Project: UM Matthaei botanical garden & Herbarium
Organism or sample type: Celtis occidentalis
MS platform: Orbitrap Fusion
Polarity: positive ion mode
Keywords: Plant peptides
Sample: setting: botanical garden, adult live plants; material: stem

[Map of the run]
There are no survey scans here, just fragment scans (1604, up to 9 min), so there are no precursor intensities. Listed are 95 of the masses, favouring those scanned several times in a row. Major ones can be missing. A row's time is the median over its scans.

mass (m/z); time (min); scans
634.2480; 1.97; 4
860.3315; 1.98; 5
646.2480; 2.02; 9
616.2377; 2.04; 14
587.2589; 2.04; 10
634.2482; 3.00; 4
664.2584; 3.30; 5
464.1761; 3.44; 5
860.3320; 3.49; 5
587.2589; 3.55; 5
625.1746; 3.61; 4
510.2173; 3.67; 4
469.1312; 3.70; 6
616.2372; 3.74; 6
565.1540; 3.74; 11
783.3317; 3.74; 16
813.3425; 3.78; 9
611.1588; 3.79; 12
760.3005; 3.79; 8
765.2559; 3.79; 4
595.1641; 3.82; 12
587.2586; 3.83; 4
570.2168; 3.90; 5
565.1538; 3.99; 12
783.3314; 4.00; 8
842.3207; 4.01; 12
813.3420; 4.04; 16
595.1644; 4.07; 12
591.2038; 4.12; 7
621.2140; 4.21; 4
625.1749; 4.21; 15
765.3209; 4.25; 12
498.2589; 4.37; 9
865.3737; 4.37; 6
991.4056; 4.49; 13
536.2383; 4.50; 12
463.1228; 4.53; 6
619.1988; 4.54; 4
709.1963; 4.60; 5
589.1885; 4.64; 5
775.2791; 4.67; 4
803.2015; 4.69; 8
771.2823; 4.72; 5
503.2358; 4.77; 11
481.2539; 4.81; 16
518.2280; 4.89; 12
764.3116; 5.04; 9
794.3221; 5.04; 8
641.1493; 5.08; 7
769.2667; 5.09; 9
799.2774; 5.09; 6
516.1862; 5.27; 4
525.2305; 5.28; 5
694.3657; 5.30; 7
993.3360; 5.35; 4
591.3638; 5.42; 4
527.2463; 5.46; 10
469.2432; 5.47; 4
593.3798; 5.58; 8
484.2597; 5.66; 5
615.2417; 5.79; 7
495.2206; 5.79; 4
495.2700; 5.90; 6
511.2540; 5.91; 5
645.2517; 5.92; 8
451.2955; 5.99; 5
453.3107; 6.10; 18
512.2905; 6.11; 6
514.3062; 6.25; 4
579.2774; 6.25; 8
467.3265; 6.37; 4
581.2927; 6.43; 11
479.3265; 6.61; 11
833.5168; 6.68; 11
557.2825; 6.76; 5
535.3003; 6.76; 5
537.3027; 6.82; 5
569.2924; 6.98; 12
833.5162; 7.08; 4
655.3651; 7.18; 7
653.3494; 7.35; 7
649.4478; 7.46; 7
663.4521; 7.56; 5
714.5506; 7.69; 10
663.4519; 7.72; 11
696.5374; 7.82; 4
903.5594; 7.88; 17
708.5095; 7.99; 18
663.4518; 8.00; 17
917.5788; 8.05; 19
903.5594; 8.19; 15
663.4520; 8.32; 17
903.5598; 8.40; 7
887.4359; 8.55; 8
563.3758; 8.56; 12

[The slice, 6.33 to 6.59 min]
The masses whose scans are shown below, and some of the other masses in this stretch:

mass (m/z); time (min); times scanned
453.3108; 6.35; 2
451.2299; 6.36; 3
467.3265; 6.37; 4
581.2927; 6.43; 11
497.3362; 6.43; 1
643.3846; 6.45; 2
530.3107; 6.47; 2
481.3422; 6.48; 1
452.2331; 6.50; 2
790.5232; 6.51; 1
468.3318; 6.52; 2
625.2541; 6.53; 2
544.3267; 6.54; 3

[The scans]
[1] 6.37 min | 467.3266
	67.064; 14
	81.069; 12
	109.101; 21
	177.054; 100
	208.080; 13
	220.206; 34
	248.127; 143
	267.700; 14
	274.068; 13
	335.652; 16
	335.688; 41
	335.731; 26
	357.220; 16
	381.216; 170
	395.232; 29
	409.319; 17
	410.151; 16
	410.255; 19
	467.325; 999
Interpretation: Ranked ion formulas (unconfirmed): C29H43N2O3+, score 0.57. The first would be C29H42N2O3 as [M+H]+. Under C29H43N2O3+: assigned ions: 395.232 C24H31N2O3+, 381.216 C23H29N2O3+, 357.220 C26H29O+, 248.127 C14H18NO3+, 220.206 C15H26N+, 177.054 C10H9O3+, 109.101 C8H13+, 81.069 C6H9+.

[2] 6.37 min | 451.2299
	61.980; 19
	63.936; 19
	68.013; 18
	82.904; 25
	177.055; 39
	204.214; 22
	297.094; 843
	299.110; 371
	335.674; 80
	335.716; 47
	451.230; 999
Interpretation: Best ion formula, uncertain: C22H36NaO8+.
Peak formulas, by exact mass: m/z 451.230 C22H36NaO8+ precursor; m/z 299.110 C12H20NaO7+; m/z 297.094 C12H18NaO7+; m/z 177.055 C10H9O3+

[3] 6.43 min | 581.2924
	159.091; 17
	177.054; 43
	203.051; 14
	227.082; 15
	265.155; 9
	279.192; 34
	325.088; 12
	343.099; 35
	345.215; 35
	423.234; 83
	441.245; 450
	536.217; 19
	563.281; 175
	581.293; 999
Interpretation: Best ion formula, uncertain: C28H46NaO11+.
Peak formulas, by exact mass: m/z 581.293 C28H46NaO11+ precursor; m/z 563.281 C28H44NaO10+; m/z 441.245 C21H38NaO8+; m/z 423.234 C21H36NaO7+; m/z 343.099 C13H20NaO9+; m/z 279.192 C15H28NaO3+; m/z 177.054 C10H9O3+

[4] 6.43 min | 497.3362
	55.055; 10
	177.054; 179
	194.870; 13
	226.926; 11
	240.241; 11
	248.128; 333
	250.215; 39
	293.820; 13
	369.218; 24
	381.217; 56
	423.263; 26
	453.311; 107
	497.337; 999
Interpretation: Best ion formula, uncertain: C30H45N2O4+.
Peak formulas, by exact mass: m/z 497.337 C30H45N2O4+ precursor; m/z 453.311 C28H41N2O3+; m/z 423.263 C26H35N2O3+; m/z 381.217 C23H29N2O3+; m/z 369.218 C22H29N2O3+; m/z 248.128 C14H18NO3+; m/z 177.054 C10H9O3+

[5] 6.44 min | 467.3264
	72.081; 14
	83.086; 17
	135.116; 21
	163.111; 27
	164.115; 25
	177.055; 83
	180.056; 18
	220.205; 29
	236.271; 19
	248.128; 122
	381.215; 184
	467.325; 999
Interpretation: Small ions: 135.116 C10H15+, 83.086 C6H11+, 72.081 C4H10N+.

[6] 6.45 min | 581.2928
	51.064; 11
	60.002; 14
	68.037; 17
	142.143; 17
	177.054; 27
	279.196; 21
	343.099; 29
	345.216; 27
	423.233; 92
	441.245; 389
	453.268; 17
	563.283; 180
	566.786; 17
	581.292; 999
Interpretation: Best ion formula, uncertain: C28H46NaO11+.
Peak formulas, by exact mass: m/z 581.292 C28H46NaO11+ precursor; m/z 563.283 C28H44NaO10+; m/z 453.268 C21H41O10+; m/z 441.245 C21H38NaO8+; m/z 343.099 C13H20NaO9+; m/z 279.196 C17H27O3+; m/z 177.054 C10H9O3+

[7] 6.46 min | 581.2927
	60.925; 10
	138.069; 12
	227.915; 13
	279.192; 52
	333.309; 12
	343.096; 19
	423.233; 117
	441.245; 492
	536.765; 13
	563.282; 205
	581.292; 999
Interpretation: Best ion formula, uncertain: C28H46NaO11+.
Peak formulas, by exact mass: m/z 581.292 C28H46NaO11+ precursor; m/z 563.282 C28H44NaO10+; m/z 441.245 C21H38NaO8+; m/z 279.192 C15H28NaO3+

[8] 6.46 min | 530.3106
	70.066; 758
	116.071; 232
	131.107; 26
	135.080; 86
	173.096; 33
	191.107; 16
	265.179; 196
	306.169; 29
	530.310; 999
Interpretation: Ion C30H44NO7+, likely [M+H]+ of C30H43NO7; structure open. Likely class: Benzene and substituted derivatives.
Peak formulas, by exact mass: m/z 530.310 C30H44NO7+ precursor; m/z 265.179 C16H25O3+; m/z 173.096 C12H13O+; m/z 135.080 C9H11O+; m/z 116.071 C5H10NO2+; m/z 70.066 C4H8N+

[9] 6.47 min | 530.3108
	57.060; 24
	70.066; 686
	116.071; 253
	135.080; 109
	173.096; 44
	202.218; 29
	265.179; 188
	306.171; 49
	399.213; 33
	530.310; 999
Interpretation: Ion C30H44NO7+, likely [M+H]+ of C30H43NO7; structure open. Likely class: Benzene and substituted derivatives.
Peak formulas, by exact mass: m/z 530.310 C30H44NO7+ precursor; m/z 306.171 C17H24NO4+; m/z 265.179 C16H25O3+; m/z 173.096 C12H13O+; m/z 135.080 C9H11O+; m/z 116.071 C5H10NO2+; m/z 70.066 C4H8N+

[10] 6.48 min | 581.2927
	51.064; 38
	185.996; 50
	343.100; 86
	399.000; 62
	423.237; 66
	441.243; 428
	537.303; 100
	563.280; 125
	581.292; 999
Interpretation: Ion formula C28H46NaO11+; adduct and structure open. A better scan would help confirm this.

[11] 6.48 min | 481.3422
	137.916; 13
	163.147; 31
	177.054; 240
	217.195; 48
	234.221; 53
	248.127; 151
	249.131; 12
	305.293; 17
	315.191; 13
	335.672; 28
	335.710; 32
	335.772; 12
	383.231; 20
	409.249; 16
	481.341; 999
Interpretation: Ranked ion formulas (unconfirmed): C30H45N2O3+, score 0.39.

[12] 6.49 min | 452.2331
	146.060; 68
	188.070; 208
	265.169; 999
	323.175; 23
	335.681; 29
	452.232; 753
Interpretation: Ranked ion formulas (unconfirmed): C29H30N3O2+, score 0.45.

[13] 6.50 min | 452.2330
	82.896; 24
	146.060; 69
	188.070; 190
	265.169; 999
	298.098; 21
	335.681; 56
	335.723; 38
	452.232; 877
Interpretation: Ranked ion formulas (unconfirmed): C29H30N3O2+, score 0.32.

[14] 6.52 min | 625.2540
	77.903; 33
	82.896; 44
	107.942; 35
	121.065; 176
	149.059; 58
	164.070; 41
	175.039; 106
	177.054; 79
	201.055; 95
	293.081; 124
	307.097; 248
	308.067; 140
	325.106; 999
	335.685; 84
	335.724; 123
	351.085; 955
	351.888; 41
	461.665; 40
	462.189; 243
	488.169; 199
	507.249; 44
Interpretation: Likely Grossamide or its isomer, COc1cc(C2Oc3c(OC)cc(C=CC(=O)NCCc4ccc(O)cc4)cc3C2C(=O)NCCc2ccc(O)cc2)ccc1O or a close isomer (C36H36N2O8, [M+H]+). Likely class: 2-arylbenzofuran flavonoids.
Possible structures for C36H36N2O8 [M+H]+ (probability): Grossamide or its isomer, COc1cc(C2Oc3c(OC)cc(C=CC(=O)NCCc4ccc(O)cc4)cc3C2C(=O)NCCc2ccc(O)cc2)ccc1O, p=0.36; COc1cc(C=C(C(=O)NCCc2ccc(O)cc2)C(=Cc2ccc(O)c(OC)c2)C(=O)NCCc2ccc(O)cc2)ccc1O, p=0.05; COc1cc(O)cc(C2Oc3c(OC)cc(C=CC(=O)NCCc4ccc(O)cc4)cc3C2C(=O)NCCc2ccc(O)cc2)c1, p=0.03; something else, p=0.56
Peak formulas, by exact mass: m/z 488.169 C28H26NO7+; m/z 351.085 C20H15O6+; m/z 325.106 C19H17O5+; m/z 308.067 C18H12O5+•; m/z 307.097 C19H15O4+; m/z 293.081 C18H13O4+; m/z 201.055 C12H9O3+; m/z 177.054 C10H9O3+; m/z 175.039 C10H7O3+; m/z 164.070 C9H10NO2+; m/z 149.059 C9H9O2+; m/z 121.065 C8H9O+

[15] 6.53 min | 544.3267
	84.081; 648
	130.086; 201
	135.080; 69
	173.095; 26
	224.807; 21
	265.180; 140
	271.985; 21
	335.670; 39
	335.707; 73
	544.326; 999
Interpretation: Best ion formula, uncertain: C31H46NO7+.
Peak formulas, by exact mass: m/z 544.326 C31H46NO7+ precursor; m/z 265.180 C16H25O3+; m/z 173.095 C12H13O+; m/z 135.080 C9H11O+; m/z 130.086 C6H12NO2+; m/z 84.081 C5H10N+

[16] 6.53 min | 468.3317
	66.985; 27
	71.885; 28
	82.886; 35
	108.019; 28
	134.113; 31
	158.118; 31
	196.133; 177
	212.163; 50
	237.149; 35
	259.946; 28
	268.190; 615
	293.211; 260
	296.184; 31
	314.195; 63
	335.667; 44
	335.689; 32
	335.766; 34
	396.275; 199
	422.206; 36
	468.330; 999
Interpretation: Ranked ion formulas (unconfirmed): C26H46NO6+, score 0.70. Under C26H46NO6+: peaks explained: 396.275 C22H38NO5+, 314.195 C16H28NO5+, 293.211 C18H29O3+, 268.190 C15H26NO3+, 237.149 C14H21O3+, 196.133 C11H18NO2+, 158.118 C8H16NO2+.

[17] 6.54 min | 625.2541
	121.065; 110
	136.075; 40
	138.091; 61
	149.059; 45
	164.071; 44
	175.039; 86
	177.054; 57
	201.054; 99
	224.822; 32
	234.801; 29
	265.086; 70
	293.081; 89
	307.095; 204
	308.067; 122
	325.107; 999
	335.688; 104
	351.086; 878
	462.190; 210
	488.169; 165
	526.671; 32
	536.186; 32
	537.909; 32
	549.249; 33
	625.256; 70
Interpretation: Likely Grossamide or its isomer, COc1cc(C2Oc3c(OC)cc(C=CC(=O)NCCc4ccc(O)cc4)cc3C2C(=O)NCCc2ccc(O)cc2)ccc1O or a close isomer (C36H36N2O8, [M+H]+). Likely class: 2-arylbenzofuran flavonoids.
Possible structures for C36H36N2O8 [M+H]+ (probability): Grossamide or its isomer, COc1cc(C2Oc3c(OC)cc(C=CC(=O)NCCc4ccc(O)cc4)cc3C2C(=O)NCCc2ccc(O)cc2)ccc1O, p=0.36; COc1cc(C=C(C(=O)NCCc2ccc(O)cc2)C(=Cc2ccc(O)c(OC)c2)C(=O)NCCc2ccc(O)cc2)ccc1O, p=0.05; COc1cc(O)cc(C2Oc3c(OC)cc(C=CC(=O)NCCc4ccc(O)cc4)cc3C2C(=O)NCCc2ccc(O)cc2)c1, p=0.03; something else, p=0.56
Peak formulas, by exact mass: m/z 625.256 C36H37N2O8+ precursor; m/z 488.169 C28H26NO7+; m/z 462.190 C27H28NO6+; m/z 351.086 C20H15O6+; m/z 325.107 C19H17O5+; m/z 308.067 C18H12O5+•; m/z 293.081 C18H13O4+; m/z 265.086 C17H13O3+; m/z 201.054 C12H9O3+; m/z 177.054 C10H9O3+; m/z 175.039 C10H7O3+; m/z 164.071 C9H10NO2+; m/z 149.059 C9H9O2+; m/z 138.091 C8H12NO+; m/z 136.075 C8H10NO+; m/z 121.065 C8H9O+

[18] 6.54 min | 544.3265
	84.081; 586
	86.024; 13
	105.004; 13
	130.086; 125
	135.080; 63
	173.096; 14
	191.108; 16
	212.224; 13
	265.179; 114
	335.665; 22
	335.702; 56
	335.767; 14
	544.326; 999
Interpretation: Best ion formula, uncertain: C31H46NO7+.
Peak formulas, by exact mass: m/z 544.326 C31H46NO7+ precursor; m/z 265.179 C16H25O3+; m/z 135.080 C9H11O+; m/z 130.086 C6H12NO2+; m/z 84.081 C5H10N+

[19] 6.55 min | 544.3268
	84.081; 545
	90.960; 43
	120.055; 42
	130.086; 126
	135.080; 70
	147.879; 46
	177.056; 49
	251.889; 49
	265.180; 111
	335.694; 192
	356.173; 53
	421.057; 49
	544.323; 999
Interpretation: Small ions: 120.055 C6H6N3+, 84.081 C5H10N+.

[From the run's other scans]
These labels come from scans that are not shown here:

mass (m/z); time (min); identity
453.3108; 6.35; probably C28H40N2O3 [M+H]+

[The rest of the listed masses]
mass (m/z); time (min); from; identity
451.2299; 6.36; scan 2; tentatively C22H36NaO8+
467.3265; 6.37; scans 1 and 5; unknown
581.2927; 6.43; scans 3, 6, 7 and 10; tentatively C28H46NaO11+
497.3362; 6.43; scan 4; tentatively C30H45N2O4+
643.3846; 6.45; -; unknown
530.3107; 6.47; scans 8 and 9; probably C30H43NO7 [M+H]+
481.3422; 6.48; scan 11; unknown
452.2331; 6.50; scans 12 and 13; unknown
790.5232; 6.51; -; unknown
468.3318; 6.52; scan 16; unknown
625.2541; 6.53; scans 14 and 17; likely Grossamide or its isomer, C36H36N2O8 [M+H]+
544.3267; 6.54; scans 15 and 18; tentatively C31H46NO7+